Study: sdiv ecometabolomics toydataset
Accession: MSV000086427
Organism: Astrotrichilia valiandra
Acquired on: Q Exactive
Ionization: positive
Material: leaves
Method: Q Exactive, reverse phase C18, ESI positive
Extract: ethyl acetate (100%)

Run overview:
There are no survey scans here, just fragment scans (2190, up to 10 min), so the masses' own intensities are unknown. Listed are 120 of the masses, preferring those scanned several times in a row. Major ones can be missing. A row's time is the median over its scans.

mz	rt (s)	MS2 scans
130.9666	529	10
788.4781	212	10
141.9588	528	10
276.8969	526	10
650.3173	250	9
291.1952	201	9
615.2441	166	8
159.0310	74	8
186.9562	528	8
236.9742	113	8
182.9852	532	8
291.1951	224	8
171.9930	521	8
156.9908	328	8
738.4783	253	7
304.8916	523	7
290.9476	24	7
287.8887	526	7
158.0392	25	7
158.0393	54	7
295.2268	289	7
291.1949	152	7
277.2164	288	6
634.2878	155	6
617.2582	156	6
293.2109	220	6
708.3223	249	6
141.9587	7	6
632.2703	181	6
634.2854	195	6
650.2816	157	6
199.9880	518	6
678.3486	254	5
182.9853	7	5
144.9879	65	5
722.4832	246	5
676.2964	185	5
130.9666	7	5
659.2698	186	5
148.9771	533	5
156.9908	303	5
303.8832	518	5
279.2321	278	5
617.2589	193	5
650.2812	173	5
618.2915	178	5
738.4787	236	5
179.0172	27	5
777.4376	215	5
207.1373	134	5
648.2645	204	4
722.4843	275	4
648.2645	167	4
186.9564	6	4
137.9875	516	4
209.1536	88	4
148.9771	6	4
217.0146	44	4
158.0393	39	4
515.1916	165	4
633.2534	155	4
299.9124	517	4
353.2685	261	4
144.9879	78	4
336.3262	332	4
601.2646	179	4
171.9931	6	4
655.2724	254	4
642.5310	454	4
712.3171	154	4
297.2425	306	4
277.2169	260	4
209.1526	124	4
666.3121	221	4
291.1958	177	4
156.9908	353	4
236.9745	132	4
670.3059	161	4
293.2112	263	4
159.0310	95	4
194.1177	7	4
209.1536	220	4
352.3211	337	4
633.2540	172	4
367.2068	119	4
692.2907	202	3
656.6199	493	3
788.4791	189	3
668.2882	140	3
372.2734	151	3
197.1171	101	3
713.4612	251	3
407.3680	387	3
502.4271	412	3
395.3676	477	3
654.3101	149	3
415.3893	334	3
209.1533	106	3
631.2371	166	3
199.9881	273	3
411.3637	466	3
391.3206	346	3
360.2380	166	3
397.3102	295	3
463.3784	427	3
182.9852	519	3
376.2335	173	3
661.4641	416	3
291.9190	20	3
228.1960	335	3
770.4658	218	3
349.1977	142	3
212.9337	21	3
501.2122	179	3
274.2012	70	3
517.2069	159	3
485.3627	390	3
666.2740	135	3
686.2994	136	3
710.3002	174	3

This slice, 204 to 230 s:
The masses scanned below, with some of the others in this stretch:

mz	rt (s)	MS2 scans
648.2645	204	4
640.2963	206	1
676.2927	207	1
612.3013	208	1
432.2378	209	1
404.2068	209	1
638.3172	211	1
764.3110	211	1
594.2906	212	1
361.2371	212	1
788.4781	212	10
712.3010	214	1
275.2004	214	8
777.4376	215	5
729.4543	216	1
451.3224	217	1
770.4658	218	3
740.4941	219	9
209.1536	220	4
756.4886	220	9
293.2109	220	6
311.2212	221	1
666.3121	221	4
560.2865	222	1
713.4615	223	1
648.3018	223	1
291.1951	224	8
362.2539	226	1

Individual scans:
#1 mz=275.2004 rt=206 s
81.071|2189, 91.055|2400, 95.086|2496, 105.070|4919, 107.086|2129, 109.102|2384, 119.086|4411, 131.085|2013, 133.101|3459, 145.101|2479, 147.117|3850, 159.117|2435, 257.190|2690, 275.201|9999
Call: Ion formula C18H27O2+; adduct and structure open. (p = 1.00).
Annotated peaks:
275.201: C18H27O2+ (precursor)
257.190: C18H25O+
159.117: C12H15+
147.117: C11H15+
145.101: C11H13+
133.101: C10H13+
131.085: C10H11+
119.086: C9H11+
109.102: C8H13+
107.086: C8H11+
105.070: C8H9+
95.086: C7H11+
91.055: C7H7+
81.071: C6H9+

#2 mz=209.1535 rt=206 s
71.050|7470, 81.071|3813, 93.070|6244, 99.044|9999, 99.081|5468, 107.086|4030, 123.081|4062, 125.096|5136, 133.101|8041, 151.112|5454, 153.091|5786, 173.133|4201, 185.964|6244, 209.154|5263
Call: Ion formula C13H21O2+; adduct and structure open. (p = 1.00).
Annotated peaks:
209.154: C13H21O2+ (precursor)
173.133: C13H17+
153.091: C9H13O2+
151.112: C10H15O+
133.101: C10H13+
125.096: C8H13O+
123.081: C8H11O+
107.086: C8H11+
99.081: C6H11O+
99.044: C5H7O2+
93.070: C7H9+
81.071: C6H9+
71.050: C4H7O+

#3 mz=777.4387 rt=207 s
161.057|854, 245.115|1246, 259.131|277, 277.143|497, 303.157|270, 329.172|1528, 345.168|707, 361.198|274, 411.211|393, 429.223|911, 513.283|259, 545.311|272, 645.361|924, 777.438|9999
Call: C40H66NaO13+; most likely C40H66O13 as [M+Na]+. No structure assigned. Another ion of the same compound would help confirm this. (p = 0.75).
Annotated peaks:
777.438: C40H66NaO13+ (precursor)
645.361: C34H54NaO10+
513.283: C28H42NaO7+
345.168: C18H26NaO5+
329.172: C18H26NaO4+
303.157: C16H24NaO4+
277.143: C14H22NaO4+
259.131: C14H20NaO3+
245.115: C13H18NaO3+
161.057: C8H10NaO2+

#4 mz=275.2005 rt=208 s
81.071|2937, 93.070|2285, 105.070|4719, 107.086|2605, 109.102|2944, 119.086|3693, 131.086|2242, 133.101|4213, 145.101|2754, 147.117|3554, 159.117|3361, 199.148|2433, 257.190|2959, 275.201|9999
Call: Ion formula C18H27O2+; adduct and structure open. (p = 1.00).
Annotated peaks:
275.201: C18H27O2+ (precursor)
257.190: C18H25O+
199.148: C15H19+
159.117: C12H15+
147.117: C11H15+
145.101: C11H13+
133.101: C10H13+
131.086: C10H11+
119.086: C9H11+
109.102: C8H13+
107.086: C8H11+
105.070: C8H9+
93.070: C7H9+
81.071: C6H9+

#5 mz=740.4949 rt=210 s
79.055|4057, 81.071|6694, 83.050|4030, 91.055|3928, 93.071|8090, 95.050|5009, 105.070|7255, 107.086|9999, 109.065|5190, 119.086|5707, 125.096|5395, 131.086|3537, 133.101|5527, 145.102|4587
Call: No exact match. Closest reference: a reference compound, CC(CCC(O)C(C)(C)O)C1CCC2(C)C3CCC4C(C)(C(=O)OC5OC(CO)C(O)C(O)C5O)C(O)CC(O)C45CC35CCC12C ([M+NH4]+ 686.4474), shifted by +54.0470 (+C4H6). So [M+NH4]+ of C40H66O11. The formula is firmer than the structure.
Annotated peaks:
145.102: C11H13+
133.101: C10H13+
131.086: C10H11+
119.086: C9H11+
107.086: C8H11+
105.070: C8H9+
93.071: C7H9+
91.055: C7H7+
81.071: C6H9+
79.055: C6H7+

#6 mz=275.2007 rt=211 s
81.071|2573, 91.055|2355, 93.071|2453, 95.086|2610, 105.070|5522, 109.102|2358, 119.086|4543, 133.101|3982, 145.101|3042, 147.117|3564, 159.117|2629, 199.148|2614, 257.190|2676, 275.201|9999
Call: Ion formula C18H27O2+; adduct and structure open. (p = 1.00). Likely class: Fatty Acyls.
Annotated peaks:
275.201: C18H27O2+ (precursor)
257.190: C18H25O+
199.148: C15H19+
159.117: C12H15+
147.117: C11H15+
145.101: C11H13+
133.101: C10H13+
119.086: C9H11+
109.102: C8H13+
105.070: C8H9+
95.086: C7H11+
93.071: C7H9+
91.055: C7H7+
81.071: C6H9+

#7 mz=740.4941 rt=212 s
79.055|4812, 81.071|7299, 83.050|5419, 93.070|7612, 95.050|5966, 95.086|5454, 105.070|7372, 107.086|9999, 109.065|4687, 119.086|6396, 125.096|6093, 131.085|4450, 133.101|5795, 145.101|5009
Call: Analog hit: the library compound | CC1(C)CCC2(C(=O)OC3OC(CO)C(O)C(O)C3O)CCC3(C)C(=CCC4C5(C)CC(O)C(O)C(C)(C)C5C(O)CC43C)C2C1O | [M+NH4]+ | delta +56.0626 | +C4H8. Likely C40H66O11, observed as [M+NH4]+. The link is tentative.
Annotated peaks:
145.101: C11H13+
133.101: C10H13+
131.085: C10H11+
125.096: C8H13O+
119.086: C9H11+
107.086: C8H11+
105.070: C8H9+
95.086: C7H11+
93.070: C7H9+
81.071: C6H9+
79.055: C6H7+

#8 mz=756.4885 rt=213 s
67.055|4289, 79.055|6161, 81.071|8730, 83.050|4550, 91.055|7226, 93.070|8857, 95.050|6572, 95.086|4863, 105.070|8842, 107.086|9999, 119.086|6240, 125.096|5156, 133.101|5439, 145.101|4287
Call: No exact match. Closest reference: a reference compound, CC(CC(O)C(O)C(C)(C)O)C1CCC2(C)C3CCC4C(C)(C(=O)OC5OC(CO)C(O)C(O)C5O)C(O)CC(O)C45CC35CCC12C ([M+NH4]+ 702.4423), shifted by +54.0470 (+C4H6). Formula C40H66O12, [M+NH4]+. The scaffold is a hypothesis.
Annotated peaks:
145.101: C11H13+
133.101: C10H13+
119.086: C9H11+
107.086: C8H11+
105.070: C8H9+
95.086: C7H11+
95.050: C6H7O+
93.070: C7H9+
91.055: C7H7+
81.071: C6H9+
79.055: C6H7+
67.055: C5H7+

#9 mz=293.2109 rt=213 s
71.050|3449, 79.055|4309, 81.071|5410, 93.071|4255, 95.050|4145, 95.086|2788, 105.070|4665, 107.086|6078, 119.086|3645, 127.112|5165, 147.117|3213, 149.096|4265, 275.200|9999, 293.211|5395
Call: Ion formula C18H29O3+; adduct and structure open. (p = 1.00). Likely class: Fatty Acyls.
Annotated peaks:
293.211: C18H29O3+ (precursor)
275.200: C18H27O2+
149.096: C10H13O+
147.117: C11H15+
127.112: C8H15O+
119.086: C9H11+
107.086: C8H11+
105.070: C8H9+
95.086: C7H11+
95.050: C6H7O+
93.071: C7H9+
81.071: C6H9+
79.055: C6H7+
71.050: C4H7O+

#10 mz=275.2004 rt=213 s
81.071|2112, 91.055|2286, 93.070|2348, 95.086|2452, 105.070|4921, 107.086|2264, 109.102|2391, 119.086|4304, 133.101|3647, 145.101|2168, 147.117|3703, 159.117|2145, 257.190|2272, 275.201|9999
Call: Ion formula C18H27O2+; adduct and structure open. (p = 1.00).
Annotated peaks:
275.201: C18H27O2+ (precursor)
257.190: C18H25O+
159.117: C12H15+
147.117: C11H15+
145.101: C11H13+
133.101: C10H13+
119.086: C9H11+
109.102: C8H13+
107.086: C8H11+
105.070: C8H9+
95.086: C7H11+
93.070: C7H9+
91.055: C7H7+
81.071: C6H9+

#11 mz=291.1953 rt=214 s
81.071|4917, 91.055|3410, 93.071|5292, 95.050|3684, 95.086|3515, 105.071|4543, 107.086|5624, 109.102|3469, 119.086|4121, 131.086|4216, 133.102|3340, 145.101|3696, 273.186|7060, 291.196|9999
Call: Ion formula C18H27O3+; adduct and structure open. (p = 1.00).
Annotated peaks:
291.196: C18H27O3+ (precursor)
273.186: C18H25O2+
145.101: C11H13+
133.102: C10H13+
131.086: C10H11+
119.086: C9H11+
109.102: C8H13+
107.086: C8H11+
105.071: C8H9+
95.086: C7H11+
95.050: C6H7O+
93.071: C7H9+
91.055: C7H7+
81.071: C6H9+

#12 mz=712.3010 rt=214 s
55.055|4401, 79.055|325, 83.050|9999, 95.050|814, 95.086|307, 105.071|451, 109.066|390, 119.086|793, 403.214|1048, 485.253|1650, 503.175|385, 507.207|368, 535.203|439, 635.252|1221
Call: Small ions: 119.086 C9H11+, 95.050 C6H7O+, 83.050 C5H7O+. No formula scored well. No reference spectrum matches.

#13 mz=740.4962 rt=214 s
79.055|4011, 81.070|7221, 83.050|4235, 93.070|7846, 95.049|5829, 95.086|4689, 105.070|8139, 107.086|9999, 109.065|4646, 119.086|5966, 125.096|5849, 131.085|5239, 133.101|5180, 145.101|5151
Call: Level 3: related to the [M+NH4]+ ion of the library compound, CC1(C)CCC2(C(=O)OC3OC(CO)C(O)C(O)C3O)CCC3(C)C(=CCC4C5(C)CC(O)C(O)C(C)(C)C5C(O)CC43C)C2C1O, with +C4H8 (+56.0626 Da). Formula C40H66O11, [M+NH4]+. The formula is firmer than the structure.
Annotated peaks:
145.101: C11H13+
133.101: C10H13+
131.085: C10H11+
125.096: C8H13O+
119.086: C9H11+
107.086: C8H11+
105.070: C8H9+
95.086: C7H11+
93.070: C7H9+
81.070: C6H9+
79.055: C6H7+

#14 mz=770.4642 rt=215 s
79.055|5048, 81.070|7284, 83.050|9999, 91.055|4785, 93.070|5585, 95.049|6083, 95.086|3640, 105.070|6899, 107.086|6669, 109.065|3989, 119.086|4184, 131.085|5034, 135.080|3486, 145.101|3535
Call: Small ions: 145.101 C11H13+, 131.085 C10H11+, 119.086 C9H11+, 107.086 C8H11+, 105.070 C8H9+, 95.086 C7H11+, 95.049 C6H7O+, 93.070 C7H9+, 91.055 C7H7+, 83.050 C5H7O+, 81.070 C6H9+, 79.055 C6H7+. No formula scored well. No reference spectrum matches.

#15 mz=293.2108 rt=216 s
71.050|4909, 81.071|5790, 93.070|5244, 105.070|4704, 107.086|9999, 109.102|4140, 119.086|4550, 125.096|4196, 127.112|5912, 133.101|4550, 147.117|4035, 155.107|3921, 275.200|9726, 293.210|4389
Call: Ion formula C18H29O3+; adduct and structure open. (p = 1.00).
Annotated peaks:
293.210: C18H29O3+ (precursor)
275.200: C18H27O2+
155.107: C9H15O2+
147.117: C11H15+
133.101: C10H13+
127.112: C8H15O+
125.096: C8H13O+
119.086: C9H11+
109.102: C8H13+
107.086: C8H11+
105.070: C8H9+
93.070: C7H9+
81.071: C6H9+
71.050: C4H7O+

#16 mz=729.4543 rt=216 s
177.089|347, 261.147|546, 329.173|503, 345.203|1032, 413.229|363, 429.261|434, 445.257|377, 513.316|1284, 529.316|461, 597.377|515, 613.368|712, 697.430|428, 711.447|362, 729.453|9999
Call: C40H66NaO10+; most likely C40H66O10 as [M+Na]+. No structure assigned. Another ion of the same compound would help confirm this. (p = 0.75).
Annotated peaks:
729.453: C40H66NaO10+ (precursor)
711.447: C40H64NaO9+
697.430: C39H62NaO9+
597.377: C34H54NaO7+
445.257: C24H38NaO6+
429.261: C24H38NaO5+
329.173: C18H26NaO4+
261.147: C14H22NaO3+
177.089: C9H14NaO2+

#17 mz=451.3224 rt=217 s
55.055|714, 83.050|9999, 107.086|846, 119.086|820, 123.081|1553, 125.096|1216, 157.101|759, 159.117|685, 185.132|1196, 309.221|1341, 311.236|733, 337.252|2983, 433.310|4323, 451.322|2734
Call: Tentative composition C30H43O3+. (p = 0.76).
Annotated peaks:
451.322: C30H43O3+ (precursor)
433.310: C30H41O2+
309.221: C22H29O+
185.132: C14H17+
159.117: C12H15+
157.101: C12H13+
125.096: C8H13O+
123.081: C8H11O+
119.086: C9H11+
107.086: C8H11+
83.050: C5H7O+
55.055: C4H7+

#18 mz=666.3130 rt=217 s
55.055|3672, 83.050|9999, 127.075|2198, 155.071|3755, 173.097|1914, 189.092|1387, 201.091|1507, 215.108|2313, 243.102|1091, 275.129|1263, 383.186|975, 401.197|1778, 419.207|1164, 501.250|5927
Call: C33H48NO13+; most likely C33H44O13 as [M+NH4]+. No structure assigned. (p = 0.99).
Annotated peaks:
501.250: C28H37O8+
419.207: C23H31O7+
401.197: C23H29O6+
383.186: C23H27O5+
275.129: C16H19O4+
243.102: C15H15O3+
215.108: C14H15O2+
201.091: C13H13O2+
189.092: C12H13O2+
173.097: C12H13O+
155.071: C8H11O3+
127.075: C7H11O2+
83.050: C5H7O+
55.055: C4H7+

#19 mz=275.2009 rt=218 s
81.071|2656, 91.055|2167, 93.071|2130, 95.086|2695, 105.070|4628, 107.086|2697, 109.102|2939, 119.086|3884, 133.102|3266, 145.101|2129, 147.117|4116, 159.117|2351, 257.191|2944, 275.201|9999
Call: Ion formula C18H27O2+; adduct and structure open. (p = 1.00). Likely class: Fatty Acyls.
Annotated peaks:
275.201: C18H27O2+ (precursor)
257.191: C18H25O+
159.117: C12H15+
147.117: C11H15+
145.101: C11H13+
133.102: C10H13+
119.086: C9H11+
109.102: C8H13+
107.086: C8H11+
105.070: C8H9+
95.086: C7H11+
93.071: C7H9+
91.055: C7H7+
81.071: C6H9+

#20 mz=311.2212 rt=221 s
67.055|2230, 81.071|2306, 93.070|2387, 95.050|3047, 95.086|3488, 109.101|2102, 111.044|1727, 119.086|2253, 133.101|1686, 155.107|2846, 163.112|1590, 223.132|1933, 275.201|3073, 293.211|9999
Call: Ion formula C18H31O4+; adduct and structure open. (p = 1.00).
Annotated peaks:
293.211: C18H29O3+
275.201: C18H27O2+
163.112: C11H15O+
155.107: C9H15O2+
133.101: C10H13+
119.086: C9H11+
111.044: C6H7O2+
109.101: C8H13+
95.086: C7H11+
95.050: C6H7O+
93.070: C7H9+
81.071: C6H9+
67.055: C5H7+

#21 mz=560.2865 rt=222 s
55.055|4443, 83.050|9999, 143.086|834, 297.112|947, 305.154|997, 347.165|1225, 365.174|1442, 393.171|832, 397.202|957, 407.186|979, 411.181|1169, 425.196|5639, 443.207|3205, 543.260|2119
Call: Mass differences fit NH3 to 543.260. Small ions: 143.086 C11H11+, 83.050 C5H7O+. No formula scored well. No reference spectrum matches.

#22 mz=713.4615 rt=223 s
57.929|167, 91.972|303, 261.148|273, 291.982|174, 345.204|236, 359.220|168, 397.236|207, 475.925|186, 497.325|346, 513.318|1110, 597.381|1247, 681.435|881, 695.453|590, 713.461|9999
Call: Mass differences fit H2O to 695.453, CH4O to 681.435. No formula scored well. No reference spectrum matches.

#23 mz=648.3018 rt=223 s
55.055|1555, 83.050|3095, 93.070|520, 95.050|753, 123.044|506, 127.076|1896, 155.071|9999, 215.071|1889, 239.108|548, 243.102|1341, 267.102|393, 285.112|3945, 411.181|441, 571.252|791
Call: Tentative composition C33H46NO12+. (p = 0.62).
Annotated peaks:
411.181: C24H27O6+
285.112: C17H17O4+
243.102: C15H15O3+
239.108: C16H15O2+
215.071: C13H11O3+
155.071: C8H11O3+
127.076: C7H11O2+
123.044: C7H7O2+
95.050: C6H7O+
93.070: C7H9+
83.050: C5H7O+
55.055: C4H7+

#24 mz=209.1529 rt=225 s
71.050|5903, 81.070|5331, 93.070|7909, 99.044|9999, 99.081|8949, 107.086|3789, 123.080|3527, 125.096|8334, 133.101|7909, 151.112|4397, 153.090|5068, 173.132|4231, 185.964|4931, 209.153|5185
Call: C13H21O2+; most likely C13H20O2 as [M+H]+. No structure assigned. (p = 0.77).
Annotated peaks:
209.153: C13H21O2+ (precursor)
173.132: C13H17+
151.112: C10H15O+
133.101: C10H13+
125.096: C8H13O+
123.080: C8H11O+
107.086: C8H11+
99.081: C6H11O+
99.044: C5H7O2+
93.070: C7H9+
81.070: C6H9+
71.050: C4H7O+
Candidates for C13H20O2 [M+H]+, with the chance of each:
CC(=O)C=CC12OC1(C)CCCC2(C)C 0.11
3,5,5-trimethyl-4-(3-oxobutyl)cyclohex-2-en-1-one, CC(=O)CCC1C(C)=CC(=O)CC1(C)C 0.09
none of these 0.80

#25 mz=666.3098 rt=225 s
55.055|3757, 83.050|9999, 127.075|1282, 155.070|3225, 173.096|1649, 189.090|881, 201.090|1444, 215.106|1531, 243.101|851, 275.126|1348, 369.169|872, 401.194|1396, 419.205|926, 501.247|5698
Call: Small ions: 83.050 C5H7O+, 55.055 C4H7+. No formula scored well. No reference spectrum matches.

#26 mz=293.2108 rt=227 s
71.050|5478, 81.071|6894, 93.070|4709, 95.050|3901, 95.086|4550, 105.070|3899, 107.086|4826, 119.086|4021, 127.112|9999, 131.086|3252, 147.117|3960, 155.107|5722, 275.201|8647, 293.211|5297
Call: Ion formula C18H29O3+; adduct and structure open. (p = 1.00).
Annotated peaks:
293.211: C18H29O3+ (precursor)
275.201: C18H27O2+
155.107: C9H15O2+
147.117: C11H15+
131.086: C10H11+
127.112: C8H15O+
119.086: C9H11+
107.086: C8H11+
105.070: C8H9+
95.086: C7H11+
95.050: C6H7O+
93.070: C7H9+
81.071: C6H9+
71.050: C4H7O+

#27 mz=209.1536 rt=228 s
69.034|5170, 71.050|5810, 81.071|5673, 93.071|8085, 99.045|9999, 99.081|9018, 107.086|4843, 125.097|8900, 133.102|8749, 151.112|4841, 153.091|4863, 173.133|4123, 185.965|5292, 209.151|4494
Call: Ion formula C13H21O2+; adduct and structure open. (p = 1.00).
Annotated peaks:
173.133: C13H17+
153.091: C9H13O2+
151.112: C10H15O+
133.102: C10H13+
125.097: C8H13O+
107.086: C8H11+
99.081: C6H11O+
99.045: C5H7O2+
93.071: C7H9+
81.071: C6H9+
71.050: C4H7O+
69.034: C4H5O+

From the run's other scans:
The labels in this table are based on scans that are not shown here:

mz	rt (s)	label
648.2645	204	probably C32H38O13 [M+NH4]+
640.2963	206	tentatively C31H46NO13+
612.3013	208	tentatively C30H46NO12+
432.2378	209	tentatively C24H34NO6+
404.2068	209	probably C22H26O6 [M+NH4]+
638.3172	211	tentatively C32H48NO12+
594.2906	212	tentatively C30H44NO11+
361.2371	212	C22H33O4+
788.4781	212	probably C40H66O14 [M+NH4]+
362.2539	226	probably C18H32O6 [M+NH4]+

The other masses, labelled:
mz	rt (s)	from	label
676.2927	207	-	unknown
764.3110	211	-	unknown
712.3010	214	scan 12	unknown
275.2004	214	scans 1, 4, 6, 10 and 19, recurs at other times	C18H27O2+ (perhaps background, or a peak's tail)
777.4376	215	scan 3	probably C40H66O13 [M+Na]+
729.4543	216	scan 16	probably C40H66O10 [M+Na]+
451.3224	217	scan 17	tentatively C30H43O3+
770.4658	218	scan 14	unknown
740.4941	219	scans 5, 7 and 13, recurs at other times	probably C40H66O11 [M+NH4]+ (perhaps background, or a peak's tail)
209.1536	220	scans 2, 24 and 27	probably C13H20O2 [M+H]+
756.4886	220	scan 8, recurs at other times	probably C40H66O12 [M+NH4]+ (perhaps background, or a peak's tail)
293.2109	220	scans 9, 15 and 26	C18H29O3+
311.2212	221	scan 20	C18H31O4+
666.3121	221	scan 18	probably C33H44O13 [M+NH4]+
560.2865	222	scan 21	unknown
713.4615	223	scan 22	unknown
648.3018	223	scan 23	tentatively C33H46NO12+
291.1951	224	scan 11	C18H27O3+